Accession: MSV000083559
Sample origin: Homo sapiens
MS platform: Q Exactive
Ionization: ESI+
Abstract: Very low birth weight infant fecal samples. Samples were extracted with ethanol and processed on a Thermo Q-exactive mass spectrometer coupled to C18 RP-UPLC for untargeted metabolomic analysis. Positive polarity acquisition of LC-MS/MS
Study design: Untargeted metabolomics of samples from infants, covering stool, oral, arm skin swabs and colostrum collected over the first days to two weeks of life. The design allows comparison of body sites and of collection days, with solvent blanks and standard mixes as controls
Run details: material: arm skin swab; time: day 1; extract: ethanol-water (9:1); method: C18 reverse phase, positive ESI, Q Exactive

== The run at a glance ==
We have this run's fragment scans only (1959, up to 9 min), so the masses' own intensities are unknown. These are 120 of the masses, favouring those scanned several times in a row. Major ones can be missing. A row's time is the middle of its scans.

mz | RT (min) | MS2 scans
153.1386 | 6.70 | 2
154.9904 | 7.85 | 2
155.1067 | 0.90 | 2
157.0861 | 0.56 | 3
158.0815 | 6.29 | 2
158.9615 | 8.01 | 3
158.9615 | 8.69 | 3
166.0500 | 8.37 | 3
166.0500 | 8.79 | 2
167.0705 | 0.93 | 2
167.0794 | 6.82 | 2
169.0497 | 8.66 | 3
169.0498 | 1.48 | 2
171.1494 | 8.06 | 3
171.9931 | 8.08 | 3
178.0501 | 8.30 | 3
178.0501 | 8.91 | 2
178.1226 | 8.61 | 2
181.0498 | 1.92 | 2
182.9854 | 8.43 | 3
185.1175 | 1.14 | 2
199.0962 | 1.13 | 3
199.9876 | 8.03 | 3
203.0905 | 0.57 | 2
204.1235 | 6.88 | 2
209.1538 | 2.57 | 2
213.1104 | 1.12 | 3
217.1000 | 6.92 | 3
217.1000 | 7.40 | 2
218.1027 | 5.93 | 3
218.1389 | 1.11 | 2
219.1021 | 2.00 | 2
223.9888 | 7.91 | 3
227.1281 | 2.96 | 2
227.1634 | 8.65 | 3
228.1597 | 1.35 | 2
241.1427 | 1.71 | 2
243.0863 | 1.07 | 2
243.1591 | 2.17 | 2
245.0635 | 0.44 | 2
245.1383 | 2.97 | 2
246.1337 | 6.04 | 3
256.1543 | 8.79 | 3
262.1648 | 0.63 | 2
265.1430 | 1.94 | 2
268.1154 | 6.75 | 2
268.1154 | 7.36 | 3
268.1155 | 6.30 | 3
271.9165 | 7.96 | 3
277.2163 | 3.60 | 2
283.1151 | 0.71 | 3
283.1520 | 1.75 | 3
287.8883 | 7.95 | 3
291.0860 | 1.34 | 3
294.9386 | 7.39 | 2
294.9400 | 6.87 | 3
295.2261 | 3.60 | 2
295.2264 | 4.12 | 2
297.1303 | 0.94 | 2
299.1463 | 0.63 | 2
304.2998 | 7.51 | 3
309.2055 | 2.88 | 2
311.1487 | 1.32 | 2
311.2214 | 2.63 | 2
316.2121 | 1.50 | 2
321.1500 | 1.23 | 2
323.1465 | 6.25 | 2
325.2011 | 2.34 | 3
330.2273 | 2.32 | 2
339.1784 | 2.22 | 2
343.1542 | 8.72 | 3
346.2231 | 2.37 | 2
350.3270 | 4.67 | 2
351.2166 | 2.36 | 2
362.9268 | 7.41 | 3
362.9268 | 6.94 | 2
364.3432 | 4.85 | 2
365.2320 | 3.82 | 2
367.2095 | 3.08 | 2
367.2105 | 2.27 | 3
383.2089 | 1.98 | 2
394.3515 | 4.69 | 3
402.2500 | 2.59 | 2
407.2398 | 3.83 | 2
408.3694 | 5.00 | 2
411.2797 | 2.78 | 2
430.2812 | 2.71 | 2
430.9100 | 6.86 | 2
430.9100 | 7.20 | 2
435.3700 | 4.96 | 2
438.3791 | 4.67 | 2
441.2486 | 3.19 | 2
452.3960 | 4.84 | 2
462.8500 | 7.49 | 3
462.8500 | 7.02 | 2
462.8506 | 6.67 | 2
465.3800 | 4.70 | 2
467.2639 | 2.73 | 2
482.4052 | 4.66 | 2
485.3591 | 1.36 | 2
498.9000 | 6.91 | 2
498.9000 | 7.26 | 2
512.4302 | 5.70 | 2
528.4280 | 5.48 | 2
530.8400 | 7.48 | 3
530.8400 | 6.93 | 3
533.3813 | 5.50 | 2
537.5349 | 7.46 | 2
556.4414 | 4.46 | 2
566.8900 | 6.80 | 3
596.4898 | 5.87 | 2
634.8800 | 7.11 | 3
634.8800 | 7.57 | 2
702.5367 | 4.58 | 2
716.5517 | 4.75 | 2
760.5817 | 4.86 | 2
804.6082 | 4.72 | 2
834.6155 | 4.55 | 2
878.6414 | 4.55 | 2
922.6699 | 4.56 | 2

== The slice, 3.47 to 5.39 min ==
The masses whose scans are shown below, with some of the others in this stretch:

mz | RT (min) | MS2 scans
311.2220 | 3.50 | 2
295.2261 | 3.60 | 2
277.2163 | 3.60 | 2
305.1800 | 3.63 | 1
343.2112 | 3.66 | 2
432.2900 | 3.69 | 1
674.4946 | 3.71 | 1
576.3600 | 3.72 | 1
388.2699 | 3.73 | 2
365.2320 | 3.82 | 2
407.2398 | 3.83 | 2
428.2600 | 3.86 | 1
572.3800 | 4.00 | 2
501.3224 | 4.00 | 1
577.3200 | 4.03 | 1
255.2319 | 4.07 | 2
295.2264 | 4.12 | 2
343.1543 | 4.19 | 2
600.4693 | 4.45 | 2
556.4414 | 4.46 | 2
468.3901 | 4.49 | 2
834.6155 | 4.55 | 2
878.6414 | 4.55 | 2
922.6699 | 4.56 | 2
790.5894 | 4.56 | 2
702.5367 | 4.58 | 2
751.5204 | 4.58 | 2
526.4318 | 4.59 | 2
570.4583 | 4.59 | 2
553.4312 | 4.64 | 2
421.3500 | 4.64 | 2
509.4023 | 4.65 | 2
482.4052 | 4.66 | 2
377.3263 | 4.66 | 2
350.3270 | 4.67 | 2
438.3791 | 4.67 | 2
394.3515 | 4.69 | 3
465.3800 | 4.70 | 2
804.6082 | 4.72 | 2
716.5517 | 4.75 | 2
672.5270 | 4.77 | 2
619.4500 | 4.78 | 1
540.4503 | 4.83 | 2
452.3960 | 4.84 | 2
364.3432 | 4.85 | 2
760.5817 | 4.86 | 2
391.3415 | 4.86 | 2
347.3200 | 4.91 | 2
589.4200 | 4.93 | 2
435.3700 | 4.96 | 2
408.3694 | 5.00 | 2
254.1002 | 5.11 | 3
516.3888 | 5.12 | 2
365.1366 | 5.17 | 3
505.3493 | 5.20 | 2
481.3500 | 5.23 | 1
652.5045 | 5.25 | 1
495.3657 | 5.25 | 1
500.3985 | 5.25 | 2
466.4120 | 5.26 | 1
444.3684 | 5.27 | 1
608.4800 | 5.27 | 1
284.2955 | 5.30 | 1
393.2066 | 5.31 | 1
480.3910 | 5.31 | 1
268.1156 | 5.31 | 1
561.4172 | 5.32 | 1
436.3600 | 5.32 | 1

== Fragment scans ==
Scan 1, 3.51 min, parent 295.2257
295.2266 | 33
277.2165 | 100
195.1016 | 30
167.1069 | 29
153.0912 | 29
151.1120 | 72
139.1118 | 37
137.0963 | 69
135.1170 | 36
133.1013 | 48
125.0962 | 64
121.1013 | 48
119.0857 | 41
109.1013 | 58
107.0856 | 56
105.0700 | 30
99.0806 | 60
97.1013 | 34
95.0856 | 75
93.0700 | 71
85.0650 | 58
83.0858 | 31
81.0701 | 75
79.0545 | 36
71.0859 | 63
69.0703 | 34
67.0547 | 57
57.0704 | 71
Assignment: C18H31O3+; most likely C18H30O3 as [M+H]+. No structure assigned.
Fragment ions:
- 295.2266 = precursor
- 277.2165 = C18H29O2+ (H2O lost)
- 195.1016 = C11H15O3+
- 167.1069 = C10H15O2+
- 153.0912 = C9H13O2+
- 151.1120 = C10H15O+
- 139.1118 = C9H15O+
- 137.0963 = C9H13O+
- 135.1170 = C10H15+
- 133.1013 = C10H13+
- 119.0857 = C9H11+
- 109.1013 = C8H13+
- 107.0856 = C8H11+
- 105.0700 = C8H9+
- 99.0806 = C6H11O+
- 97.1013 = C7H13+
- 95.0856 = C7H11+
- 93.0700 = C7H9+
- 85.0650 = C5H9O+
- 83.0858 = C6H11+
- 81.0701 = C6H9+
- 79.0545 = C6H7+
- 71.0859 = C5H11+
- 69.0703 = C5H9+
- 67.0547 = C5H7+
- 57.0704 = C4H9+

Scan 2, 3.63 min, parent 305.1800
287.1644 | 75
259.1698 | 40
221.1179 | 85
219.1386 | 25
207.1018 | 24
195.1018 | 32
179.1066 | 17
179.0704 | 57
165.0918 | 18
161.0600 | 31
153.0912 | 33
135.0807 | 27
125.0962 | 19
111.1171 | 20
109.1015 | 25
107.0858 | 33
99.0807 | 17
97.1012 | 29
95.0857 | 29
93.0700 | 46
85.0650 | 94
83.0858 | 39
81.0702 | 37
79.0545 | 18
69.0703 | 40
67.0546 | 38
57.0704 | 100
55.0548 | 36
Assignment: Small ions: 111.1171 C8H15+, 109.1015 C8H13+, 107.0858 C8H11+, 99.0807 C6H11O+, 97.1012 C7H13+, 95.0857 C7H11+, 93.0700 C7H9+, 85.0650 C5H9O+, 83.0858 C6H11+, 81.0702 C6H9+, 79.0545 C6H7+, 69.0703 C5H9+, 67.0546 C5H7+, 57.0704 C4H9+, 55.0548 C4H7+. Formula: undetermined. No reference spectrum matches.

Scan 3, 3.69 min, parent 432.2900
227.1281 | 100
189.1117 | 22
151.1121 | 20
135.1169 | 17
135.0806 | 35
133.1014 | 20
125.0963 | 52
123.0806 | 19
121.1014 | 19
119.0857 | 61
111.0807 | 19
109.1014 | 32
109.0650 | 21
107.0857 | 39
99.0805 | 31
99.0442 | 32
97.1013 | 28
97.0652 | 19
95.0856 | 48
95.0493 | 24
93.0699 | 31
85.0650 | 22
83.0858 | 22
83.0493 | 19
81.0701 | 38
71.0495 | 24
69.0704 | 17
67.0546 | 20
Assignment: Small ions: 151.1121 C10H15O+, 135.1169 C10H15+, 133.1014 C10H13+, 119.0857 C9H11+, 111.0807 C7H11O+, 109.1014 C8H13+, 109.0650 C7H9O+, 107.0857 C8H11+, 99.0442 C5H7O2+, 97.1013 C7H13+, 97.0652 C6H9O+, 95.0856 C7H11+, 95.0493 C6H7O+, 93.0699 C7H9+, 85.0650 C5H9O+, 83.0858 C6H11+, 83.0493 C5H7O+, 81.0701 C6H9+, 71.0495 C4H7O+, 69.0704 C5H9+, 67.0546 C5H7+. Tentative formulas, best first: C21H42N3O4S+ 0.20. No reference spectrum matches.

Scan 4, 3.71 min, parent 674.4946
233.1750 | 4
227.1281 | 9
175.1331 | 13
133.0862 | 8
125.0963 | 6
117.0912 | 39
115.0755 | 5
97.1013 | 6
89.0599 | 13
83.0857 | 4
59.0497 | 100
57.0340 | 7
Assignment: Small ions: 133.0862 C6H13O3+, 117.0912 C6H13O2+, 97.1013 C7H13+, 89.0599 C4H9O2+, 59.0497 C3H7O+, 57.0340 C3H5O+. Formula: undetermined. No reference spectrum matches.

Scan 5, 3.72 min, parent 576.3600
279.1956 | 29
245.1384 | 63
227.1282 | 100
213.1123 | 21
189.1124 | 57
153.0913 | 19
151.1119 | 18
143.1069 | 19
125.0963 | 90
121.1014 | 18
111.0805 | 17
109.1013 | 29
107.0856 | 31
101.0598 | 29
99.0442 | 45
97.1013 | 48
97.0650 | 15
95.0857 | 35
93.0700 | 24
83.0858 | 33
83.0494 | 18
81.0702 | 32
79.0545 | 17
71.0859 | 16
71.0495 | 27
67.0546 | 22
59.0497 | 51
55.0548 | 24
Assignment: Small ions: 143.1069 C8H15O2+, 109.1013 C8H13+, 107.0856 C8H11+, 99.0442 C5H7O2+, 97.1013 C7H13+, 97.0650 C6H9O+, 95.0857 C7H11+, 93.0700 C7H9+, 83.0858 C6H11+, 83.0494 C5H7O+, 81.0702 C6H9+, 79.0545 C6H7+, 71.0859 C5H11+, 71.0495 C4H7O+, 67.0546 C5H7+, 59.0497 C3H7O+, 55.0548 C4H7+. Tentative formulas, best first: C25H54NO13+ 0.31. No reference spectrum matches.

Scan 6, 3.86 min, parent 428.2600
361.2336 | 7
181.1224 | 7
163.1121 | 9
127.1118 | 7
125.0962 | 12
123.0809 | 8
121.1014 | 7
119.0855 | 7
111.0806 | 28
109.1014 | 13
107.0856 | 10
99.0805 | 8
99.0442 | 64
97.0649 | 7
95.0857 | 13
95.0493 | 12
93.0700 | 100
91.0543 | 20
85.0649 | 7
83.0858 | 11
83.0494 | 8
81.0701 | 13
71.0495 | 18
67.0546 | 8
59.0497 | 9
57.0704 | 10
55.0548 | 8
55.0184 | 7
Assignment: Small ions: 163.1121 C11H15O+, 119.0855 C9H11+, 111.0806 C7H11O+, 109.1014 C8H13+, 107.0856 C8H11+, 99.0442 C5H7O2+, 95.0857 C7H11+, 93.0700 C7H9+, 91.0543 C7H7+, 85.0649 C5H9O+, 83.0858 C6H11+, 83.0494 C5H7O+, 81.0701 C6H9+, 71.0495 C4H7O+, 67.0546 C5H7+, 59.0497 C3H7O+, 57.0704 C4H9+, 55.0548 C4H7+, 55.0184 C3H3O+. Tentative formulas, best first: C29H34NO2+ 0.42. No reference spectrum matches.

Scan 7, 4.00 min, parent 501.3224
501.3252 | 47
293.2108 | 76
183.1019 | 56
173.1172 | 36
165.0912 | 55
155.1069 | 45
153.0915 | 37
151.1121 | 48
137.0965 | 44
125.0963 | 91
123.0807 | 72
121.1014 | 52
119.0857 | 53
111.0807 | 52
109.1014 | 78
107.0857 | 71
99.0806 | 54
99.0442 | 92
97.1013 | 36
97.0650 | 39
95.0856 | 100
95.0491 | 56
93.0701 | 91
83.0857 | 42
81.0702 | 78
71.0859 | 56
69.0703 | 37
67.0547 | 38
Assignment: Tentative composition C30H45O6+.
Fragment ions:
- 501.3252 = precursor
- 293.2108 = C18H29O3+
- 183.1019 = C10H15O3+
- 173.1172 = C9H17O3+
- 165.0912 = C10H13O2+
- 155.1069 = C9H15O2+
- 153.0915 = C9H13O2+
- 151.1121 = C10H15O+
- 137.0965 = C9H13O+
- 119.0857 = C9H11+
- 111.0807 = C7H11O+
- 109.1014 = C8H13+
- 107.0857 = C8H11+
- 99.0806 = C6H11O+
- 99.0442 = C5H7O2+
- 97.1013 = C7H13+
- 97.0650 = C6H9O+
- 95.0856 = C7H11+
- 95.0491 = C6H7O+
- 93.0701 = C7H9+
- 83.0857 = C6H11+
- 81.0702 = C6H9+
- 71.0859 = C5H11+
- 69.0703 = C5H9+
- 67.0547 = C5H7+
Structure candidates, most likely first:
- Cucurbitacin F, CC(C)(O)C=CC(=O)C(C)(O)C1C(O)CC2(C)C3CC=C4C(CC(O)C(O)C4(C)C)C3(C)C(=O)CC12C as [M+H-H2O]+: 24%
- 11-Deoxocucurbitacin I, CC(C)(O)C=CC(=O)C(C)(O)C1C(O)CC2(C)C3CC=C4C(C=C(O)C(=O)C4(C)C)C3(C)CCC12C as [M+H]+: 6%
- something else: 70%

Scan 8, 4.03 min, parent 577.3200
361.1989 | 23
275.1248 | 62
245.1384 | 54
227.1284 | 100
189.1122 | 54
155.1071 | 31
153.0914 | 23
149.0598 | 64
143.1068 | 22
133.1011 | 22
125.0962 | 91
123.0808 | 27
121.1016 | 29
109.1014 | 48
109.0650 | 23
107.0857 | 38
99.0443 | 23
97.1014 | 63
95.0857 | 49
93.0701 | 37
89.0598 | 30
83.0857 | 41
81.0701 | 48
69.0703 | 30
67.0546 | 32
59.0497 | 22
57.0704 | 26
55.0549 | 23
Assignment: Small ions: 155.1071 C9H15O2+, 133.1011 C10H13+, 109.1014 C8H13+, 109.0650 C7H9O+, 107.0857 C8H11+, 99.0443 C5H7O2+, 97.1014 C7H13+, 95.0857 C7H11+, 93.0701 C7H9+, 89.0598 C4H9O2+, 83.0857 C6H11+, 81.0701 C6H9+, 69.0703 C5H9+, 67.0546 C5H7+, 59.0497 C3H7O+, 57.0704 C4H9+, 55.0549 C4H7+. Tentative formulas, best first: C26H50NaO12+ 0.30. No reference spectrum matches.

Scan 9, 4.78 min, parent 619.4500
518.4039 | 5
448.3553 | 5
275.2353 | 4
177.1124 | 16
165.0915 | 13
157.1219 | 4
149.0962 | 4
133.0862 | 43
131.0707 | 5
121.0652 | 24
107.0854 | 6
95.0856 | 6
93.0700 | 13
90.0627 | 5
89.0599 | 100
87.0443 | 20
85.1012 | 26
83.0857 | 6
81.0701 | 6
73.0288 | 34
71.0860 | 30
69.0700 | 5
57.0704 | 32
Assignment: Small ions: 133.0862 C6H13O3+, 121.0652 C8H9O+, 107.0854 C8H11+, 95.0856 C7H11+, 93.0700 C7H9+, 89.0599 C4H9O2+, 87.0443 C4H7O2+, 85.1012 C6H13+, 83.0857 C6H11+, 81.0701 C6H9+, 73.0288 C3H5O2+, 71.0860 C5H11+, 69.0700 C5H9+, 57.0704 C4H9+. Formula: undetermined. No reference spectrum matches.

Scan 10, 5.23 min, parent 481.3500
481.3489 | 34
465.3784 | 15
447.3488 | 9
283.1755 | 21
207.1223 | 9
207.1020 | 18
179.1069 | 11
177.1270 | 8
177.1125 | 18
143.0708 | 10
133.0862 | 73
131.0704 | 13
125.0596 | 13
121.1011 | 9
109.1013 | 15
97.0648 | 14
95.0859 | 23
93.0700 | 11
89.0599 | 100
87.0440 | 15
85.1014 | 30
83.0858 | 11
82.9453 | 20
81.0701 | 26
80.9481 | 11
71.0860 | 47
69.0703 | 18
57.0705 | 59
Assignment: Tentative composition C28H49O6+. May be an in-source fragment.
Fragment ions:
- 481.3489 = precursor
- 207.1223 = C9H19O5+
- 207.1020 = C12H15O3+
- 179.1069 = C11H15O2+
- 177.1270 = C12H17O+
- 143.0708 = C7H11O3+
- 131.0704 = C6H11O3+
- 125.0596 = C7H9O2+
- 109.1013 = C8H13+
- 97.0648 = C6H9O+
- 95.0859 = C7H11+
- 93.0700 = C7H9+
- 87.0440 = C4H7O2+
- 85.1014 = C6H13+
- 83.0858 = C6H11+
- 81.0701 = C6H9+
- 71.0860 = C5H11+
- 69.0703 = C5H9+
- 57.0705 = C4H9+

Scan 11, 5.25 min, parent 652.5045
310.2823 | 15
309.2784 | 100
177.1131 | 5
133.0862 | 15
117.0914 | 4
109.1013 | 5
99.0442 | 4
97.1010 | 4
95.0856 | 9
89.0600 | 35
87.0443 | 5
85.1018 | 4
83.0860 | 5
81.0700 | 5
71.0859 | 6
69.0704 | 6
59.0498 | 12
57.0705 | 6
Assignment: Tentatively CCCCCCCCC=CCCCCCCCC(=O)OCCOCCOCCOCCOCCOCCOCCOCCO or a related isomer (C34H66O10, [M+NH4]+).
Fragment ions:
- 309.2784 = C20H37O2+
- 117.0914 = C6H13O2+
- 109.1013 = C8H13+
- 99.0442 = C5H7O2+
- 97.1010 = C7H13+
- 95.0856 = C7H11+
- 87.0443 = C4H7O2+
- 85.1018 = C6H13+
- 83.0860 = C6H11+
- 81.0700 = C6H9+
- 71.0859 = C5H11+
- 69.0704 = C5H9+
- 59.0498 = C3H7O+
- 57.0705 = C4H9+

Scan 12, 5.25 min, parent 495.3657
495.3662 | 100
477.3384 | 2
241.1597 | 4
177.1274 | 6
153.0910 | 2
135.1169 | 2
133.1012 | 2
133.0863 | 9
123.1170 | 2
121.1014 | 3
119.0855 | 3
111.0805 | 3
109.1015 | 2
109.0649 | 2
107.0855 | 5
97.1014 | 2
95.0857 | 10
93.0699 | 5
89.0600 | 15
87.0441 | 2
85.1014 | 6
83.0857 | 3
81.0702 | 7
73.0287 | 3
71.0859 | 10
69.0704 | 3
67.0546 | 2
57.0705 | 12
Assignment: Tentative composition C27H52NaO6+.
Fragment ions:
- 495.3662 = precursor
- 241.1597 = C17H21O+
- 177.1274 = C12H17O+
- 153.0910 = C9H13O2+
- 135.1169 = C10H15+
- 133.1012 = C10H13+
- 123.1170 = C9H15+
- 119.0855 = C9H11+
- 111.0805 = C7H11O+
- 109.1015 = C8H13+
- 109.0649 = C7H9O+
- 107.0855 = C8H11+
- 97.1014 = C7H13+
- 95.0857 = C7H11+
- 93.0699 = C7H9+
- 87.0441 = C4H7O2+
- 85.1014 = C6H13+
- 83.0857 = C6H11+
- 81.0702 = C6H9+
- 73.0287 = C3H5O2+
- 71.0859 = C5H11+
- 69.0704 = C5H9+
- 67.0546 = C5H7+
- 57.0705 = C4H9+

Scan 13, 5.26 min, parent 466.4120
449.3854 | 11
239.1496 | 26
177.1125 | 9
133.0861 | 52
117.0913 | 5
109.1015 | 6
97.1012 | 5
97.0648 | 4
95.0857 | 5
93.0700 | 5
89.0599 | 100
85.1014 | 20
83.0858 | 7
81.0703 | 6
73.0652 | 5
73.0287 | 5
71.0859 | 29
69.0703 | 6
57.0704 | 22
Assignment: Tentatively CCCCCCCCCCCCCCCOCCOCCOCCOCCOCCO or a related isomer (C25H52O6, [M+NH4]+).
Fragment ions:
- 449.3854 = C25H53O6+ (NH3 lost)
- 239.1496 = C10H23O6+
- 117.0913 = C6H13O2+
- 109.1015 = C8H13+
- 97.1012 = C7H13+
- 97.0648 = C6H9O+
- 95.0857 = C7H11+
- 93.0700 = C7H9+
- 85.1014 = C6H13+
- 83.0858 = C6H11+
- 81.0703 = C6H9+
- 73.0652 = C4H9O+
- 73.0287 = C3H5O2+
- 71.0859 = C5H11+
- 69.0703 = C5H9+
- 57.0704 = C4H9+

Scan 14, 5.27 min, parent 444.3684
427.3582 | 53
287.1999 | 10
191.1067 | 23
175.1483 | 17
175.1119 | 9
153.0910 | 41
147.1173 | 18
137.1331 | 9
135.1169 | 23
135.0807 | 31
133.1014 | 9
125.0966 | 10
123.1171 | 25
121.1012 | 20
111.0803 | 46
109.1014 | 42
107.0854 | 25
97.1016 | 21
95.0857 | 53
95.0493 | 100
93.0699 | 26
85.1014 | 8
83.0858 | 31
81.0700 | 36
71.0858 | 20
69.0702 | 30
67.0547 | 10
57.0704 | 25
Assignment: Small ions: 147.1173 C11H15+, 137.1331 C10H17+, 135.1169 C10H15+, 135.0807 C9H11O+, 133.1014 C10H13+, 123.1171 C9H15+, 109.1014 C8H13+, 107.0854 C8H11+, 97.1016 C7H13+, 95.0857 C7H11+, 93.0699 C7H9+, 85.1014 C6H13+, 83.0858 C6H11+, 81.0700 C6H9+, 71.0858 C5H11+, 69.0702 C5H9+, 67.0547 C5H7+, 57.0704 C4H9+. Formula: undetermined. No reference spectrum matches.

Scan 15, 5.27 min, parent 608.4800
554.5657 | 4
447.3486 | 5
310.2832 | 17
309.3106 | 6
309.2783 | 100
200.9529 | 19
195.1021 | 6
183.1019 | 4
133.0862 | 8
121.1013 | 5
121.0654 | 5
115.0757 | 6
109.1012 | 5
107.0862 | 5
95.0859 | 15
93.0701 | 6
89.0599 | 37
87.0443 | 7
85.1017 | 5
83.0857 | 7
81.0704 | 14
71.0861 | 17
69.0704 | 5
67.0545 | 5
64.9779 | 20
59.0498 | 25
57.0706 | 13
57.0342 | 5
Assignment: Small ions: 133.0862 C6H13O3+, 115.0757 C6H11O2+, 109.1012 C8H13+, 107.0862 C8H11+, 95.0859 C7H11+, 93.0701 C7H9+, 89.0599 C4H9O2+, 87.0443 C4H7O2+, 85.1017 C6H13+, 83.0857 C6H11+, 81.0704 C6H9+, 71.0861 C5H11+, 59.0498 C3H7O+, 57.0706 C4H9+. Tentative formulas, best first: C36H67NO4P+ 0.13. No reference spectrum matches.

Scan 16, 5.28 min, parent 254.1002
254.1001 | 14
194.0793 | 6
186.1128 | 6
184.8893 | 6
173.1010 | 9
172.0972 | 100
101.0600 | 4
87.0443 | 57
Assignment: Tentatively 2-[acetyl(2-acetyloxyethyl)amino]ethyl acetate, CC(=O)OCCN(CCOC(C)=O)C(C)=O (C10H17NO5, [M+Na]+).
Fragment ions:
- 254.1001 = precursor
- 194.0793 = C8H13NNaO3+ (C2H4O2 lost)
- 186.1128 = C9H16NO3+ (CHNaO2 lost)
- 172.0972 = C8H14NO3+ (C2H3NaO2 lost)
- 101.0600 = C5H9O2+
- 87.0443 = C4H7O2+
Structure candidates for C10H17NO5 [M+Na]+, most likely first:
- 2-[acetyl(2-acetyloxyethyl)amino]ethyl acetate, CC(=O)OCCN(CCOC(C)=O)C(C)=O: 65%
- something else: 35%

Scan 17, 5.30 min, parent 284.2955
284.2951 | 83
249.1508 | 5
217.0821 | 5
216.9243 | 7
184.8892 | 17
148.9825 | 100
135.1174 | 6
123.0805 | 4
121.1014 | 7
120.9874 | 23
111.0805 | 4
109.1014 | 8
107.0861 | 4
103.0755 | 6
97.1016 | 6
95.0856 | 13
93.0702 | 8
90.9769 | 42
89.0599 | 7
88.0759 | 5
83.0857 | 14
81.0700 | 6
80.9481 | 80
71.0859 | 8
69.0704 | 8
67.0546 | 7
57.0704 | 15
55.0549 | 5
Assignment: Tentative composition C18H38NO+. Some main peaks are unassigned, so the spectrum may be mixed.

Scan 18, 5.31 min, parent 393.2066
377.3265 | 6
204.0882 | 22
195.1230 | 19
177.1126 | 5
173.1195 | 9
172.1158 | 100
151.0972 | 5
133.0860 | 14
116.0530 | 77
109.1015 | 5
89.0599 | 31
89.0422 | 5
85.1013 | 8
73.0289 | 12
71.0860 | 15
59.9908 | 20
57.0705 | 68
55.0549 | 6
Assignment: C18H37N2OS3+; most likely C18H36N2OS3 as [M+H]+. No structure assigned. This scan alone may not settle the call.
Fragment ions:
- 204.0882 = C9H18NS2+
- 172.1158 = C9H18NS+
- 116.0530 = C5H10NS+
- 109.1015 = C8H13+
- 89.0422 = C4H9S+
- 85.1013 = C6H13+
- 71.0860 = C5H11+
- 59.9908 = CH2NS+
- 57.0705 = C4H9+
- 55.0549 = C4H7+
Structure candidates for C18H36N2OS3 [M+H]+, most likely first:
- CCCCN(CCCC)C(=O)SSC(=S)N(CCCC)CCCC (in silico): 13%
- something else: 87%

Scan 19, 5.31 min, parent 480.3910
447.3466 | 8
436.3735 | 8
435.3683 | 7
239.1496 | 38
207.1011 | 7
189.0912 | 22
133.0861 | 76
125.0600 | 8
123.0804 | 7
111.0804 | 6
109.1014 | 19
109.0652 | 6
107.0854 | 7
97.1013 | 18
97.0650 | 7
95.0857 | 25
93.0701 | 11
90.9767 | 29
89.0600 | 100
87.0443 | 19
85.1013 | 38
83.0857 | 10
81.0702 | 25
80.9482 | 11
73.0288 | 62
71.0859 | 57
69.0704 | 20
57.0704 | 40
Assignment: Tentative composition C25H54NO7+.
Fragment ions:
- 435.3683 = C24H51O6+ (CH3NO lost)
- 239.1496 = C10H23O6+
- 207.1011 = C12H15O3+
- 189.0912 = C12H13O2+
- 125.0600 = C7H9O2+
- 111.0804 = C7H11O+
- 109.1014 = C8H13+
- 109.0652 = C7H9O+
- 107.0854 = C8H11+
- 97.1013 = C7H13+
- 97.0650 = C6H9O+
- 95.0857 = C7H11+
- 93.0701 = C7H9+
- 87.0443 = C4H7O2+
- 85.1013 = C6H13+
- 83.0857 = C6H11+
- 81.0702 = C6H9+
- 73.0288 = C3H5O2+
- 71.0859 = C5H11+
- 69.0704 = C5H9+
- 57.0704 = C4H9+

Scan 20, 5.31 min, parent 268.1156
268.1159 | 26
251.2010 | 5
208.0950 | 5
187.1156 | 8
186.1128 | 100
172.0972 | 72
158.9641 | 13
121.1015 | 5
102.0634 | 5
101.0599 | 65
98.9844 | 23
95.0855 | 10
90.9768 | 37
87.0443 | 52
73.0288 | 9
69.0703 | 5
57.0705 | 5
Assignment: C11H19NNaO5+; most likely C11H19NO5 as [M+Na]+. No structure assigned. This ion alone may not settle the call.
Fragment ions:
- 268.1159 = precursor
- 208.0950 = C9H15NNaO3+ (C2H4O2 lost)
- 186.1128 = C9H16NO3+ (C2H3NaO2 lost)
- 172.0972 = C8H14NO3+ (C3H5NaO2 lost)
- 101.0599 = C5H9O2+
- 95.0855 = C7H11+
- 87.0443 = C4H7O2+
- 73.0288 = C3H5O2+
- 69.0703 = C5H9+
- 57.0705 = C4H9+

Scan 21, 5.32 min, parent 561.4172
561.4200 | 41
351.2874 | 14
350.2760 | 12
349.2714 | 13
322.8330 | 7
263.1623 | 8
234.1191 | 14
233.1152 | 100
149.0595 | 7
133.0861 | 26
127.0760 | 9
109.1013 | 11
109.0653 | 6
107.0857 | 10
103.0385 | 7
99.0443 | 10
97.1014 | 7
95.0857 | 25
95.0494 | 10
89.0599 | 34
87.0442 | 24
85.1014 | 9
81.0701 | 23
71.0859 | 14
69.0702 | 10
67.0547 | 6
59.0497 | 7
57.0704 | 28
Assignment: Small ions: 133.0861 C6H13O3+, 127.0760 C7H11O2+, 109.1013 C8H13+, 109.0653 C7H9O+, 107.0857 C8H11+, 103.0385 C4H7O3+, 99.0443 C5H7O2+, 97.1014 C7H13+, 95.0857 C7H11+, 95.0494 C6H7O+, 89.0599 C4H9O2+, 87.0442 C4H7O2+, 85.1014 C6H13+, 81.0701 C6H9+, 71.0859 C5H11+, 69.0702 C5H9+, 67.0547 C5H7+, 59.0497 C3H7O+, 57.0704 C4H9+. Formula: undetermined. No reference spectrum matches.

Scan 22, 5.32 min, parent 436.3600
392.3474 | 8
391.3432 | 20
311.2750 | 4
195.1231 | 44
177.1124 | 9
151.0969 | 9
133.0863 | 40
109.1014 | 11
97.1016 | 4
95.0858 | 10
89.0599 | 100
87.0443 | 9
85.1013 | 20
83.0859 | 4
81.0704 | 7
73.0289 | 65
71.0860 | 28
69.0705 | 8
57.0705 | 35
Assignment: Small ions: 133.0863 C6H13O3+, 109.1014 C8H13+, 95.0858 C7H11+, 89.0599 C4H9O2+, 87.0443 C4H7O2+, 85.1013 C6H13+, 81.0704 C6H9+, 73.0289 C3H5O2+, 71.0860 C5H11+, 69.0705 C5H9+, 57.0705 C4H9+. Formula: undetermined. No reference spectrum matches.

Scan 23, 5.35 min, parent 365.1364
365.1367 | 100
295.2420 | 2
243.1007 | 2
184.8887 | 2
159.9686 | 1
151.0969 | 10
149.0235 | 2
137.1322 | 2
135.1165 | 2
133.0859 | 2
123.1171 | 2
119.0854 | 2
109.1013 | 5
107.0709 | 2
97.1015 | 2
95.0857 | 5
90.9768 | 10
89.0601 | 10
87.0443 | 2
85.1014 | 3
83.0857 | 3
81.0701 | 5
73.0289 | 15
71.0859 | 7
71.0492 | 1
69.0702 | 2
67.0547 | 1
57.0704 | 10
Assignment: Tentative composition C20H22NaO5+. This ion alone may not settle the call.
Fragment ions:
- 365.1367 = precursor
- 151.0969 = C6H15O4+
- 149.0235 = C8H5O3+
- 137.1322 = C10H17+
- 135.1165 = C10H15+
- 123.1171 = C9H15+
- 119.0854 = C9H11+
- 109.1013 = C8H13+
- 107.0709 = C4H11O3+
- 97.1015 = C7H13+
- 95.0857 = C7H11+
- 87.0443 = C4H7O2+
- 85.1014 = C6H13+
- 83.0857 = C6H11+
- 81.0701 = C6H9+
- 73.0289 = C3H5O2+
- 71.0859 = C5H11+
- 71.0492 = C4H7O+
- 69.0702 = C5H9+
- 67.0547 = C5H7+
- 57.0704 = C4H9+

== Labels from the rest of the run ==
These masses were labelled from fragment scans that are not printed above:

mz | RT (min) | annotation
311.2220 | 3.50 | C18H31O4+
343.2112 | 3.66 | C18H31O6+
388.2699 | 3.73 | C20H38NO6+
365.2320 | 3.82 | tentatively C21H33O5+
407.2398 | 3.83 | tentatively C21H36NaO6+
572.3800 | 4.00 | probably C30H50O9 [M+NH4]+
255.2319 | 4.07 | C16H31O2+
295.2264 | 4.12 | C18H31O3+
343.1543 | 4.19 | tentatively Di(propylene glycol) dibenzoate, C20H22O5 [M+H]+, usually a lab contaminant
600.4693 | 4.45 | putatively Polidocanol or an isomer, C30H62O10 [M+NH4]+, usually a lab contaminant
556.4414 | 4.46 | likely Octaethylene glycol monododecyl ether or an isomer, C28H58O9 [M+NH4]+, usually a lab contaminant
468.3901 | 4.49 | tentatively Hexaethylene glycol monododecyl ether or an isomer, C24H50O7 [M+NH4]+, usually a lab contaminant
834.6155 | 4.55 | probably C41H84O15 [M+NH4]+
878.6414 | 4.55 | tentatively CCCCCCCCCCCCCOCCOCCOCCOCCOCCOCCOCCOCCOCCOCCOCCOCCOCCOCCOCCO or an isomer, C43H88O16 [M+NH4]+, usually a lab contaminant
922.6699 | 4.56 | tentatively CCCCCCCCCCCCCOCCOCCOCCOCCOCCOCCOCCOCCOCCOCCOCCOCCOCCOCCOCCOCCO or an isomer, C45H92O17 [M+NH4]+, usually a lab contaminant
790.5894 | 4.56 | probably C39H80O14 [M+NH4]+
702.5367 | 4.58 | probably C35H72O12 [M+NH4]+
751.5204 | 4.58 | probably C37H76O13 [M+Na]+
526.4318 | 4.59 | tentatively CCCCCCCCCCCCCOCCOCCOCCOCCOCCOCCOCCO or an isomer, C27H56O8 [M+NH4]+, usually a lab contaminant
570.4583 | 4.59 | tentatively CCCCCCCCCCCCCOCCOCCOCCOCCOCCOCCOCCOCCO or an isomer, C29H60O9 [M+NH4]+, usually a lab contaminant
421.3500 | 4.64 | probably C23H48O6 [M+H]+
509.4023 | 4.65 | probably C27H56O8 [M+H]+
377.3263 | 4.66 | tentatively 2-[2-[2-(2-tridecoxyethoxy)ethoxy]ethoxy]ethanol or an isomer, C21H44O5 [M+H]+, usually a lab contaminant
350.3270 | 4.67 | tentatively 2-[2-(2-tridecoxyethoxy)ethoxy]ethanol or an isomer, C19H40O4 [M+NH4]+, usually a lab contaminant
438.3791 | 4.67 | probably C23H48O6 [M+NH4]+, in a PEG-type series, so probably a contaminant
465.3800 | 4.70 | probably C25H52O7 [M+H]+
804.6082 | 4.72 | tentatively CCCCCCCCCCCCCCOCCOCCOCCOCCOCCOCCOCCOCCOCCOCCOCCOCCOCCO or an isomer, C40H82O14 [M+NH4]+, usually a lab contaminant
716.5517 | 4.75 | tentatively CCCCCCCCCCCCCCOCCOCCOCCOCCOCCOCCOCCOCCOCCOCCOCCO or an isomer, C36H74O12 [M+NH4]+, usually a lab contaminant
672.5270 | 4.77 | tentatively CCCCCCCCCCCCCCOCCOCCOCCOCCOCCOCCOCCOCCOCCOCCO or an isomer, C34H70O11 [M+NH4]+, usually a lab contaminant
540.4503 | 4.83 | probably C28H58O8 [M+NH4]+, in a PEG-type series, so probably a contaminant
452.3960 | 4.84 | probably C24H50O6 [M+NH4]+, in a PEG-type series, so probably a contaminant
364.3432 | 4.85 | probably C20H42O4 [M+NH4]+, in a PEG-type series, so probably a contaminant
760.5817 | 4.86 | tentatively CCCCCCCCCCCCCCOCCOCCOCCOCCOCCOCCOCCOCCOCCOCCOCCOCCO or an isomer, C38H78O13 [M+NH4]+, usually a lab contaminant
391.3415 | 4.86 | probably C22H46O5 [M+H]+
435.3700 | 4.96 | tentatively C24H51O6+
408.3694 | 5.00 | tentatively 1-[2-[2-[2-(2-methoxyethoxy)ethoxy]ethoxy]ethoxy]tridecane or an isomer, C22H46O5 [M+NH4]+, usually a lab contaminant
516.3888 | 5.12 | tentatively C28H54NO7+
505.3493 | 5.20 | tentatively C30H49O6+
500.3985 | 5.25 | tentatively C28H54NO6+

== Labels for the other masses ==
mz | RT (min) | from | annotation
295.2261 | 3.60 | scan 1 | probably C18H30O3 [M+H]+
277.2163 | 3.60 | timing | probably [M+H-H2O]+ of the molecule that gives 295.2261 (C18H30O3)
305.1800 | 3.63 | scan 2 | unknown
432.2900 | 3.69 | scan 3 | unknown
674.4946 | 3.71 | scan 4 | unknown
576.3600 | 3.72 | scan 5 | unknown
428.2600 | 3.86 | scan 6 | unknown
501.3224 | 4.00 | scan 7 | tentatively C30H45O6+
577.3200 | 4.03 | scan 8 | unknown
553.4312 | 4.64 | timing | probably [M+H]+ of the molecule that gives 570.4583 (tentatively CCCCCCCCCCCCCOCCOCCOCCOCCOCCOCCOCCOCCO or an isomer), usually a lab contaminant
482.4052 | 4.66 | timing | probably [M+NH4]+ of the molecule that gives 465.3800 (C25H52O7)
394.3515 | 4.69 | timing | probably [M+NH4]+ of the molecule that gives 377.3263 (C21H44O5), usually a lab contaminant
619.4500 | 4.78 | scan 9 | unknown
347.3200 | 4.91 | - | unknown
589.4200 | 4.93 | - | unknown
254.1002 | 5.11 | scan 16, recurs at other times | tentatively 2-[acetyl(2-acetyloxyethyl)amino]ethyl acetate, C10H17NO5 [M+Na]+, usually a lab contaminant (perhaps background, or a peak's tail)
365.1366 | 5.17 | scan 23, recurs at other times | tentatively C20H22NaO5+ (perhaps background, or a peak's tail)
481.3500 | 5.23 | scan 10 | tentatively C28H49O6+
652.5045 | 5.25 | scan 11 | tentatively CCCCCCCCC=CCCCCCCCC(=O)OCCOCCOCCOCCOCCOCCOCCOCCO or an isomer, C34H66O10 [M+NH4]+, usually a lab contaminant
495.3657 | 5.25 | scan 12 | tentatively C27H52NaO6+
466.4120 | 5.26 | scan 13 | tentatively CCCCCCCCCCCCCCCOCCOCCOCCOCCOCCO or an isomer, C25H52O6 [M+NH4]+, usually a lab contaminant
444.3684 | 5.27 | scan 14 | unknown
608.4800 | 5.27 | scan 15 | unknown
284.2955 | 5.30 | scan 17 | tentatively C18H38NO+ (the spectrum may be mixed)
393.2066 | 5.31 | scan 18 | probably C18H36N2OS3 [M+H]+
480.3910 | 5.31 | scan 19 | tentatively C25H54NO7+
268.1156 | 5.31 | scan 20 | probably C11H19NO5 [M+Na]+
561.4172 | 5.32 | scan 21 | unknown
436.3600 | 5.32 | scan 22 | unknown

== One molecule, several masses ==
- At 3.60 min, 2 masses probably come from one molecule, C18H30O3: 295.2261 [M+H]+ and 277.2163 [M+H-H2O]+.
- At 4.59 min, 2 masses probably come from one molecule, tentatively CCCCCCCCCCCCCOCCOCCOCCOCCOCCOCCOCCOCCO or an isomer (C29H60O9), usually a lab contaminant: 570.4583 [M+NH4]+ and 553.4312 [M+H]+.
- At 4.66 min, 2 masses probably come from one molecule, tentatively 2-[2-[2-(2-tridecoxyethoxy)ethoxy]ethoxy]ethanol or an isomer (C21H44O5), usually a lab contaminant: 377.3263 [M+H]+ and 394.3515 [M+NH4]+.
- At 4.70 min, 2 masses probably come from one molecule, C25H52O7: 465.3800 [M+H]+ and 482.4052 [M+NH4]+.